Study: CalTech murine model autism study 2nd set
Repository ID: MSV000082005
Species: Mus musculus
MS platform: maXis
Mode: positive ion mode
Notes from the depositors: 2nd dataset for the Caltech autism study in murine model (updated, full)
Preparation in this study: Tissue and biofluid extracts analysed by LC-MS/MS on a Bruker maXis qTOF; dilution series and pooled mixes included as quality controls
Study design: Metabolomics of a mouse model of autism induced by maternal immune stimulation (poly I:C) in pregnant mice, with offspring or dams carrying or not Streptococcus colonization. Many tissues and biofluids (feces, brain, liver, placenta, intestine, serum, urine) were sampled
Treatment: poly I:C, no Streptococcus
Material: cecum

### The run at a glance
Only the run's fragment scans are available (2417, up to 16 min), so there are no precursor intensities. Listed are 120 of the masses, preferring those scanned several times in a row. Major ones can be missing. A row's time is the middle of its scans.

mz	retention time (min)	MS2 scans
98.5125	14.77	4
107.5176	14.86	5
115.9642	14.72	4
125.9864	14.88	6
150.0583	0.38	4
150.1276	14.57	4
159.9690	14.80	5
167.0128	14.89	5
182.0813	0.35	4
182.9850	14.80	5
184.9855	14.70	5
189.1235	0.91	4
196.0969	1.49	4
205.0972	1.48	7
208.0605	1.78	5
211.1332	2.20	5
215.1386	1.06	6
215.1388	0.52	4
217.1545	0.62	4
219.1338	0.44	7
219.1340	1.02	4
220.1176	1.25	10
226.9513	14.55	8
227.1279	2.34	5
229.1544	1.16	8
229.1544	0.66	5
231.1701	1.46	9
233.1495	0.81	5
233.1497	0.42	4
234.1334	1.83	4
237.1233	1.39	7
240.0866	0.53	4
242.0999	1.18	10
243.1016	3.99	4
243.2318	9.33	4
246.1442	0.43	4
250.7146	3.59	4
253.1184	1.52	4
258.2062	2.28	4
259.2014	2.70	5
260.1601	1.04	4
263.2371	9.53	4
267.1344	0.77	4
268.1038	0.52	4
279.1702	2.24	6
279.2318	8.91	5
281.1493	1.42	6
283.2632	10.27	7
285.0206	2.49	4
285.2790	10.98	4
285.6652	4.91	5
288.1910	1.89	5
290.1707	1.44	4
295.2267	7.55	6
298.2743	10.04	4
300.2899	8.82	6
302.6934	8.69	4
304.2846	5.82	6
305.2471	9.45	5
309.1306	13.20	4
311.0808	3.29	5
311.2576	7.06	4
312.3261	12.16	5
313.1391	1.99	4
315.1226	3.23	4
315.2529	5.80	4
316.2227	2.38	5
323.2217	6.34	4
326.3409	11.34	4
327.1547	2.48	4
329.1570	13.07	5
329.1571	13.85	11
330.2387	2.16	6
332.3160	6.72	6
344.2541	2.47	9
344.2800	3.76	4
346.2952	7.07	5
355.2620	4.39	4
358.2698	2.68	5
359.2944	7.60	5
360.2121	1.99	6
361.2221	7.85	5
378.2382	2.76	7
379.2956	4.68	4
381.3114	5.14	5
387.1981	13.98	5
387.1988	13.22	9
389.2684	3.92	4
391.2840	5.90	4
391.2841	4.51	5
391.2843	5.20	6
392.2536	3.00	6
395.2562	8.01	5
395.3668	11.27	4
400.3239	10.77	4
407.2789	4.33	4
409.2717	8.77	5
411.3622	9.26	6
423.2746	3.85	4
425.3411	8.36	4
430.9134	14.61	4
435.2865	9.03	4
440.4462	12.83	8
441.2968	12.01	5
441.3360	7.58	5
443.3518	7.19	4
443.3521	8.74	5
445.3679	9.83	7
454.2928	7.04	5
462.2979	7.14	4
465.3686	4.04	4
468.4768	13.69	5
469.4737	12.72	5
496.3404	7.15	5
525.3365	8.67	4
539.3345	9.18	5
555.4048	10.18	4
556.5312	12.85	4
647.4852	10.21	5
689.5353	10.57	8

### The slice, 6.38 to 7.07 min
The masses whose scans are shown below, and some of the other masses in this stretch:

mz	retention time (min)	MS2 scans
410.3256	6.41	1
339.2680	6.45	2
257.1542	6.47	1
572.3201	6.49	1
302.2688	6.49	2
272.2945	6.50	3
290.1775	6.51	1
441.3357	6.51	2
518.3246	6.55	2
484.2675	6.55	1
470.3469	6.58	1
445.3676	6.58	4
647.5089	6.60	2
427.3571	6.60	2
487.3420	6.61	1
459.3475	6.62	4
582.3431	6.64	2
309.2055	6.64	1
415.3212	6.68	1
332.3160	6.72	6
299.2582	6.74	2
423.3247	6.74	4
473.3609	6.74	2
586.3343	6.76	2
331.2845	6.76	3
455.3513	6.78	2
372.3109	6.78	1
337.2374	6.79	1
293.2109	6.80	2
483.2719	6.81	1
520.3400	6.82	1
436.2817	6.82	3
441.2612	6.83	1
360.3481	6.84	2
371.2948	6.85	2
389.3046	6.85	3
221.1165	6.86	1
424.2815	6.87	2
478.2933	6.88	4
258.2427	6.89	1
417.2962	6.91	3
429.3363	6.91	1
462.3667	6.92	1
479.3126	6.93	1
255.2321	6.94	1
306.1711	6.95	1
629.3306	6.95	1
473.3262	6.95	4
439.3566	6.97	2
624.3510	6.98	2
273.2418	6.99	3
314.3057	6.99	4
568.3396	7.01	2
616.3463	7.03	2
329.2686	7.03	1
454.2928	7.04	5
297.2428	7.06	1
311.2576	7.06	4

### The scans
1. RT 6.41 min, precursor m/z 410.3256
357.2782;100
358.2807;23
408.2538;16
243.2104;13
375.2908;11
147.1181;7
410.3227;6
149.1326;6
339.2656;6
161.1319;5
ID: Ion formula C24H44NO4+; adduct and structure open. Likely class: Steroids and steroid derivatives.
Candidates for C24H40O4 [M+NH4]+, with the chance of each:
Deoxycholic acid, CC(CCC(=O)O)C1CCC2C3CCC4CC(O)CCC4(C)C3CC(O)C12C, p=0.07
ChenoDeoxyCholic acid, CC(CCC(=O)O)C1CCC2C3C(O)CC4CC(O)CCC4(C)C3CCC12C, p=0.06
Hyodeoxycholic acid, CC(CCC(=O)O)C1CCC2C3CC(O)C4CC(O)CCC4(C)C3CCC12C, p=0.04
other, p=0.83
Peaks:
m/z 149.1326 C11H17+
m/z 161.1319 C12H17+
m/z 357.2782 C24H37O2+ loss of 2 H2O + NH3
m/z 410.3227 C24H44NO4+ precursor

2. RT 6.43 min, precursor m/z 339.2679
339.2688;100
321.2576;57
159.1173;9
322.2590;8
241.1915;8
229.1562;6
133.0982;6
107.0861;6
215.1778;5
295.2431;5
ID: Ion formula probably C24H35O+.
Peaks:
m/z 107.0861 C8H11+
m/z 159.1173 C12H15+
m/z 295.2431 C22H31+ loss of C2H4O
m/z 321.2576 C24H33+ loss of H2O
m/z 339.2688 C24H35O+ precursor

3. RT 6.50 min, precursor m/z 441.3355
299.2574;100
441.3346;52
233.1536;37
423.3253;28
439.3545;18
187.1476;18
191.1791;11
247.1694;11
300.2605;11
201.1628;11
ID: Ion formula C29H45O3+; adduct and structure open.
Peaks:
m/z 187.1476 C14H19+
m/z 191.1791 C14H23+
m/z 233.1536 C15H21O2+
m/z 247.1694 C16H23O2+
m/z 299.2574 C18H35O3+
m/z 423.3253 C29H43O2+ loss of H2O
m/z 441.3346 C29H45O3+ precursor

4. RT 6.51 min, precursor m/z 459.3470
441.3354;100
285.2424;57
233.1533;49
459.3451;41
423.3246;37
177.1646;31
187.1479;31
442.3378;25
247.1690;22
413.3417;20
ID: Ion formula C29H47O4+; adduct and structure open. Likely class: Prenol lipids.
Peaks:
m/z 177.1646 C13H21+
m/z 187.1479 C14H19+
m/z 233.1533 C15H21O2+
m/z 247.1690 C16H23O2+
m/z 285.2424 C17H33O3+
m/z 413.3417 C28H45O2+ loss of CH2O2
m/z 423.3246 C29H43O2+ loss of 2 H2O
m/z 441.3354 C29H45O3+ loss of H2O
m/z 459.3451 C29H47O4+ precursor

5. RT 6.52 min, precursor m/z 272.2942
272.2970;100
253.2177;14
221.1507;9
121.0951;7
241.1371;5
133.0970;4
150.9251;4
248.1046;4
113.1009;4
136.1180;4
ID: Not annotated.

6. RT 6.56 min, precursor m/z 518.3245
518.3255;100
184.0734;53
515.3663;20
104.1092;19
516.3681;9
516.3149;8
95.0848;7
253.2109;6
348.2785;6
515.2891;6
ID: A weak lead: LPC 18:3, C26H48NO7P, [M+H]+.

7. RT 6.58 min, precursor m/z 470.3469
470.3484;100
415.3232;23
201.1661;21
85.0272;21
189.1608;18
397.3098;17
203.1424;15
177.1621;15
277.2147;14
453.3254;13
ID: Ion formula probably C26H48NO6+.

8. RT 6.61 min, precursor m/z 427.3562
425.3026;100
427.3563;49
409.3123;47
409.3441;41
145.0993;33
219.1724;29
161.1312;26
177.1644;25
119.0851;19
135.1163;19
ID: Ion formula probably C29H47O2+.

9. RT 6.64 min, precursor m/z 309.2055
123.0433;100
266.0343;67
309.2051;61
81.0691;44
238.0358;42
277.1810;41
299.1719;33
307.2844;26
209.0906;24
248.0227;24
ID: Ion formula probably C18H29O4+. Some main peaks are unassigned, so the spectrum may be mixed.

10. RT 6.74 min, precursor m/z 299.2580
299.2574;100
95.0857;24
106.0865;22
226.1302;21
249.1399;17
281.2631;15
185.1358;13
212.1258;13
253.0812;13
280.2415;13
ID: Ion formula probably C18H35O3+.

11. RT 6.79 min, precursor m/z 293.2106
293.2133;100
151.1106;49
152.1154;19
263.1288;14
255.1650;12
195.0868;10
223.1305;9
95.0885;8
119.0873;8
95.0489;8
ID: Fragments with one fitting formula: 95.0489 C6H7O+.

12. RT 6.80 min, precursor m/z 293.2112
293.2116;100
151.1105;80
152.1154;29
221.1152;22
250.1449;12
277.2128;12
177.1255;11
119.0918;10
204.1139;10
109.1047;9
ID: Ion formula probably C18H29O3+. A better scan would help confirm this.

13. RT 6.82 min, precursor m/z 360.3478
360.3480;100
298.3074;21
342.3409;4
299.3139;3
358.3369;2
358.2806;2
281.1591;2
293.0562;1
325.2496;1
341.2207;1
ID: Ion formula probably C21H46NO3+. A better scan would help confirm this.

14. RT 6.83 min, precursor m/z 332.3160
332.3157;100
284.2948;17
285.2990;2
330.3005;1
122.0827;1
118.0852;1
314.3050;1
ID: Likely formula C19H41NO3 ([M+H]+, ion C19H42NO3+).
Candidates for C19H41NO3 [M+H]+, with the chance of each:
CCCCCCCCCCCCCCC[N+]([O-])(CCO)CCO (in silico), p=0.20
other, p=0.80
Peaks:
m/z 284.2948 C18H38NO+ loss of CH4O2
m/z 332.3157 C19H42NO3+ precursor

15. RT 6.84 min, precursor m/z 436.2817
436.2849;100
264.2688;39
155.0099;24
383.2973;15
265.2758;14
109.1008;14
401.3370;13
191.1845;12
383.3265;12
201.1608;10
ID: Fragments with one fitting formula: 109.1008 C8H13+.

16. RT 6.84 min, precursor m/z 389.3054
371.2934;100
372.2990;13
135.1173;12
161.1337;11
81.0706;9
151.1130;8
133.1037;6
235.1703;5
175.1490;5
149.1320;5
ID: Ion formula C25H41O3+; adduct and structure open. Likely class: Steroids and steroid derivatives. A better scan would help confirm this.
Candidates for C25H42O4 [M+H-H2O]+, with the chance of each:
Methyl Deoxycholate, COC(=O)CCC(C)C1CCC2C3CCC4CC(O)CCC4(C)C3CC(O)C12C, p=0.20
COC1CCC2(C)C(CCC3C2CC(O)C2(C)C(C(C)CCC(=O)O)CCC32)C1, p=0.03
other, p=0.77
Peaks:
m/z 81.0706 C6H9+
m/z 135.1173 C10H15+
m/z 149.1320 C11H17+
m/z 175.1490 C13H19+
m/z 371.2934 C25H39O2+ loss of H2O

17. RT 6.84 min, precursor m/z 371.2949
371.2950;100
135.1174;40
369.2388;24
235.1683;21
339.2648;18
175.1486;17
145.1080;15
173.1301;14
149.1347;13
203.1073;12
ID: Ion formula C25H39O2+; adduct and structure open.

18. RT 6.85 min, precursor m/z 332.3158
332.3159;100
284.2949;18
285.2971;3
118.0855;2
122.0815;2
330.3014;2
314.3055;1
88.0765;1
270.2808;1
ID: Likely formula C19H41NO3 ([M+H]+, ion C19H42NO3+).
Candidates for C19H41NO3 [M+H]+, with the chance of each:
CCCCCCCCCCCCCCC[N+]([O-])(CCO)CCO (in silico), p=0.20
other, p=0.80
Peaks:
m/z 88.0765 C4H10NO+
m/z 118.0855 C5H12NO2+
m/z 122.0815 C4H12NO3+
m/z 284.2949 C18H38NO+ loss of CH4O2
m/z 314.3055 C19H40NO2+ loss of H2O
m/z 332.3159 C19H42NO3+ precursor

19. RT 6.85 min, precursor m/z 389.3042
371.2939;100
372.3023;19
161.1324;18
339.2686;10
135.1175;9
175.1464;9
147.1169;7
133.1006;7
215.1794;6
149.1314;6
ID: Ion formula C25H41O3+; adduct and structure open. Likely class: Steroids and steroid derivatives.
Peaks:
m/z 133.1006 C10H13+
m/z 135.1175 C10H15+
m/z 147.1169 C11H15+
m/z 161.1324 C12H17+
m/z 215.1794 C16H23+
m/z 339.2686 C24H35O+
m/z 371.2939 C25H39O2+ loss of H2O
m/z 372.3023 C25H40O2+•

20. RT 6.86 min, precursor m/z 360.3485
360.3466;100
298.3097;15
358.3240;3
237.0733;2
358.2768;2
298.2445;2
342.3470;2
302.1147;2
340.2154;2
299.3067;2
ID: Ion formula probably C21H46NO3+. A better scan would help confirm this.

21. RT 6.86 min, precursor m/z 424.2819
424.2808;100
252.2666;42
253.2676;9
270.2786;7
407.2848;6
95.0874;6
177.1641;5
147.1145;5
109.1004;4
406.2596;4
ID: Ion formula probably C20H43NO6P+. A better scan would help confirm this.

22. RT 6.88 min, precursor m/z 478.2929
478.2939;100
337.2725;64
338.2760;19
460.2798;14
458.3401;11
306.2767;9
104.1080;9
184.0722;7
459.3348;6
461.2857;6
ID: Ion formula C23H45NO7P+; adduct and structure open. Likely class: Glycerophospholipids.
Peaks:
m/z 337.2725 C21H37O3+
m/z 478.2939 C23H45NO7P+ precursor

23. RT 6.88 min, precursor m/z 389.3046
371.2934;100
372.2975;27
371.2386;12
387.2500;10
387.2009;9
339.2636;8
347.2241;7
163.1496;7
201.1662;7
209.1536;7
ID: Likely formula C25H40O3 ([M+H]+, ion C25H41O3+).
Peaks:
m/z 209.1536 C13H21O2+
m/z 371.2934 C25H39O2+ loss of H2O

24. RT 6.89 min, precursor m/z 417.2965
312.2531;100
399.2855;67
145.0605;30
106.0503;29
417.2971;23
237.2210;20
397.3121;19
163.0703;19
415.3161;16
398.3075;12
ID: Likely formula C21H40N2O6 ([M+H]+, ion C21H41N2O6+). A better scan would help confirm this.
Candidates for C21H40N2O6 [M+H]+, with the chance of each:
CCCCCCCCCCCCCC(O)CC(=O)NCC(=O)NC(CO)C(=O)O (in silico), p=0.10
CC(C)CCCCCCCCCCC(O)CC(=O)NCC(=O)NC(CO)C(=O)O (in silico), p=0.04
other, p=0.86
Peaks:
m/z 106.0503 C3H8NO3+
m/z 145.0605 C5H9N2O3+
m/z 237.2210 C16H29O+
m/z 312.2531 C18H34NO3+
m/z 399.2855 C21H39N2O5+ loss of H2O
m/z 417.2971 C21H41N2O6+ precursor

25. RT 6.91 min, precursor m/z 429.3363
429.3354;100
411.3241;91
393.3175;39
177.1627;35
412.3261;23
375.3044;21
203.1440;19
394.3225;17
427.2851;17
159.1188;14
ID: Ion formula C28H45O3+; adduct and structure open.

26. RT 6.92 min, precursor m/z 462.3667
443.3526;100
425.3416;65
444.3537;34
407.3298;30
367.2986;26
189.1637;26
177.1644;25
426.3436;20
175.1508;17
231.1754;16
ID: No annotation.

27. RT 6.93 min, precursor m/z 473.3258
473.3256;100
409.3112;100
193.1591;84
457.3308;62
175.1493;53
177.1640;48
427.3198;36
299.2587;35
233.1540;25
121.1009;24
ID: Likely formula C29H44O5 ([M+H]+, ion C29H45O5+).
Peaks:
m/z 121.1009 C9H13+
m/z 177.1640 C13H21+
m/z 193.1591 C13H21O+
m/z 233.1540 C15H21O2+
m/z 299.2587 C18H35O3+
m/z 409.3112 C28H41O2+ loss of CH2O2 + H2O
m/z 427.3198 C28H43O3+ loss of CH2O2
m/z 473.3256 C29H45O5+ precursor

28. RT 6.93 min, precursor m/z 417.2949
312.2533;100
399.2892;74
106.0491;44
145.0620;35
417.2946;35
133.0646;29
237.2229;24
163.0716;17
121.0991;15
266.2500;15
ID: Ion formula C21H41N2O6+; adduct and structure open. A better scan would help confirm this.

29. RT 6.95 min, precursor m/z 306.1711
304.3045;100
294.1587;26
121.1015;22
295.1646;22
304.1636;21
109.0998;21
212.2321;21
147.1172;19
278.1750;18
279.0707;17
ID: Fragments with one fitting formula: 147.1172 C11H15+, 121.1015 C9H13+.

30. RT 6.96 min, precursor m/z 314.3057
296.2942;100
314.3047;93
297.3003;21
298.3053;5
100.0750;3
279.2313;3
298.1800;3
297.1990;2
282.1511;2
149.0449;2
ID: Likely formula C19H39NO2 ([M+H]+, ion C19H40NO2+). A better scan would help confirm this.
Peaks:
m/z 296.2942 C19H38NO+ loss of H2O
m/z 314.3047 C19H40NO2+ precursor

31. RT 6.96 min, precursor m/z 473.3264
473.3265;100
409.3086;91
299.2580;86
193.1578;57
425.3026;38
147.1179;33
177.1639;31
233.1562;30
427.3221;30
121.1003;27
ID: Likely formula C29H44O5 ([M+H]+, ion C29H45O5+).
Peaks:
m/z 121.1003 C9H13+
m/z 177.1639 C13H21+
m/z 193.1578 C13H21O+
m/z 299.2580 C18H35O3+
m/z 409.3086 C28H41O2+ loss of CH2O2 + H2O
m/z 427.3221 C28H43O3+ loss of CH2O2
m/z 473.3265 C29H45O5+ precursor

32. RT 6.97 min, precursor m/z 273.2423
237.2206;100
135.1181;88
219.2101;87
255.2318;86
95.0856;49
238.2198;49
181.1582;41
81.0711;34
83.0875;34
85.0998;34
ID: Ion formula C16H33O3+; adduct and structure open.

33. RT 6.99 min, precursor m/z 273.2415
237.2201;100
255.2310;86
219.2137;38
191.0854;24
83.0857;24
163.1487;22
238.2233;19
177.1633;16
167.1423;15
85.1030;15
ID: Ion formula C16H33O3+; adduct and structure open.

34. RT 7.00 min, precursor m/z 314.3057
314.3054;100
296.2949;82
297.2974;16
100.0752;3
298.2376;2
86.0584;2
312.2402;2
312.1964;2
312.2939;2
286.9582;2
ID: Likely formula C19H39NO2 ([M+H]+, ion C19H40NO2+). A better scan would help confirm this.
Peaks:
m/z 296.2949 C19H38NO+ loss of H2O
m/z 314.3054 C19H40NO2+ precursor

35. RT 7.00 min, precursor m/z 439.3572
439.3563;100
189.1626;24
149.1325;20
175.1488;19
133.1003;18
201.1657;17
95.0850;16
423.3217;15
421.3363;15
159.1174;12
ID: Ion formula C30H47O2+; adduct and structure open.

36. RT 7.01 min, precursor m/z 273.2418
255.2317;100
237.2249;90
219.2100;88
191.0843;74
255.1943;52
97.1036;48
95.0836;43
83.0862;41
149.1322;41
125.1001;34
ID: Ion formula C16H33O3+; adduct and structure open.

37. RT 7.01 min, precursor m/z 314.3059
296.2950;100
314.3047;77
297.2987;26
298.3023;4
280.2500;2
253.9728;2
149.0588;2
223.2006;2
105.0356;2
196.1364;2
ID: Ion formula C19H40NO2+; adduct and structure open. A better scan would help confirm this.
Peaks:
m/z 296.2950 C19H38NO+ loss of H2O
m/z 314.3047 C19H40NO2+ precursor

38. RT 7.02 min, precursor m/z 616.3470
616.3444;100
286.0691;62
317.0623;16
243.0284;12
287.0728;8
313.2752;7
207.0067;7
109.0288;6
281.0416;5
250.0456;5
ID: Likely formula C27H54NO12P ([M+H]+, ion C27H55NO12P+).
Peaks:
m/z 109.0288 C6H5O2+
m/z 243.0284 C13H7O5+
m/z 281.0416 C9H14O8P+
m/z 286.0691 C8H17NO8P+
m/z 317.0623 C9H18O10P+
m/z 616.3444 C27H55NO12P+ precursor

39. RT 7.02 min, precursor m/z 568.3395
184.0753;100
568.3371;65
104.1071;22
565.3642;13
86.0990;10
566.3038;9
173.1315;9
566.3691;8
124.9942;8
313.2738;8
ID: A weak lead: LPC 22:6, C30H50NO7P, [M+H]+.
Peaks:
m/z 104.1071 C5H14NO+
m/z 173.1315 C13H17+
m/z 184.0753 C12H10NO+
m/z 313.2738 C19H37O3+
m/z 568.3371 C30H51NO7P+ precursor

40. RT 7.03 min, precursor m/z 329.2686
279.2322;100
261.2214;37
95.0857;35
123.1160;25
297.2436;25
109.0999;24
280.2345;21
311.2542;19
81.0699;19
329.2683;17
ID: Likely formula C19H36O4 ([M+H]+, ion C19H37O4+). A better scan would help confirm this.
Peaks:
m/z 81.0699 C6H9+
m/z 95.0857 C7H11+
m/z 123.1160 C9H15+
m/z 261.2214 C18H29O+
m/z 279.2322 C18H31O2+
m/z 329.2683 C19H37O4+ precursor

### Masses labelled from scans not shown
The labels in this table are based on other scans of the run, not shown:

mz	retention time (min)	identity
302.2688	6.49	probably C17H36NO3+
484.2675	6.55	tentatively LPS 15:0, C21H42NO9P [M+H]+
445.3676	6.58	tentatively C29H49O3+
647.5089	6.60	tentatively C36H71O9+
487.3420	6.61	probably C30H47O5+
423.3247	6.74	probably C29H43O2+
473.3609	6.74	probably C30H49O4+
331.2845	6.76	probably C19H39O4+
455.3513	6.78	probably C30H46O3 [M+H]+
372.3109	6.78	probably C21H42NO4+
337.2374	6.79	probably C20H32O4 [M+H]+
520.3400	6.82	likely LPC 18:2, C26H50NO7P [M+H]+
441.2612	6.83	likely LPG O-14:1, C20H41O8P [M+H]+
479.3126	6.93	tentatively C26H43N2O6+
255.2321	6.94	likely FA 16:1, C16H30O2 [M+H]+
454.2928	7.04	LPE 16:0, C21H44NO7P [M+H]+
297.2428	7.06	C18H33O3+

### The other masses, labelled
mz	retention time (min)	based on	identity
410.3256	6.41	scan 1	C24H44NO4+
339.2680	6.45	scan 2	tentatively C24H35O+
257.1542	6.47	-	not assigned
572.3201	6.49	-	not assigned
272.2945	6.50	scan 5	not assigned
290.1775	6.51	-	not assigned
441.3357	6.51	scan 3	C29H45O3+
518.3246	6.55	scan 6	tentatively LPC 18:3, C26H48NO7P [M+H]+
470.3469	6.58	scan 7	tentatively C26H48NO6+
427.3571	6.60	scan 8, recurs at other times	tentatively C29H47O2+ (perhaps background, or a peak's tail)
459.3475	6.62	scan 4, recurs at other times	C29H47O4+ (perhaps background, or a peak's tail)
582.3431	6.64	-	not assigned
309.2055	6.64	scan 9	tentatively C18H29O4+ (the spectrum may be mixed)
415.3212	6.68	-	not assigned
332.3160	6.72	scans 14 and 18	probably C19H41NO3 [M+H]+
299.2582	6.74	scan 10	tentatively C18H35O3+
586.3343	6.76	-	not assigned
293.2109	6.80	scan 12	tentatively C18H29O3+
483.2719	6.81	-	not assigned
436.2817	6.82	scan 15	not assigned
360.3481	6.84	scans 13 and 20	tentatively C21H46NO3+
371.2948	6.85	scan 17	probably C25H39O2+
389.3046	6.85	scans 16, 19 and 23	probably C25H40O3 [M+H]+
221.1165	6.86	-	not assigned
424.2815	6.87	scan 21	tentatively C20H43NO6P+
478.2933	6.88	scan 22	C23H45NO7P+
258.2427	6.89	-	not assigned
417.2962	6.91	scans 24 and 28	probably C21H40N2O6 [M+H]+
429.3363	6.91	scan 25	probably C28H45O3+
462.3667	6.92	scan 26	not assigned
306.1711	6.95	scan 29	not assigned
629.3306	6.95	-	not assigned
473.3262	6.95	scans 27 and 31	probably C29H44O5 [M+H]+
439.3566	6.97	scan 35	probably C30H47O2+
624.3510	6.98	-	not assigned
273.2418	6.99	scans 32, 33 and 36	probably C16H33O3+
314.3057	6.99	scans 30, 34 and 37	probably C19H39NO2 [M+H]+
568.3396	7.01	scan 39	tentatively LPC 22:6, C30H50NO7P [M+H]+
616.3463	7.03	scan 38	probably C27H54NO12P [M+H]+
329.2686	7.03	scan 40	probably C19H36O4 [M+H]+
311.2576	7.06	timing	probably [M+H-H2O]+ of the molecule that gives 329.2686 (C19H36O4)

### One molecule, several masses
- At 7.03 min, 2 masses probably come from one molecule, C19H36O4: 329.2686 [M+H]+ and 311.2576 [M+H-H2O]+.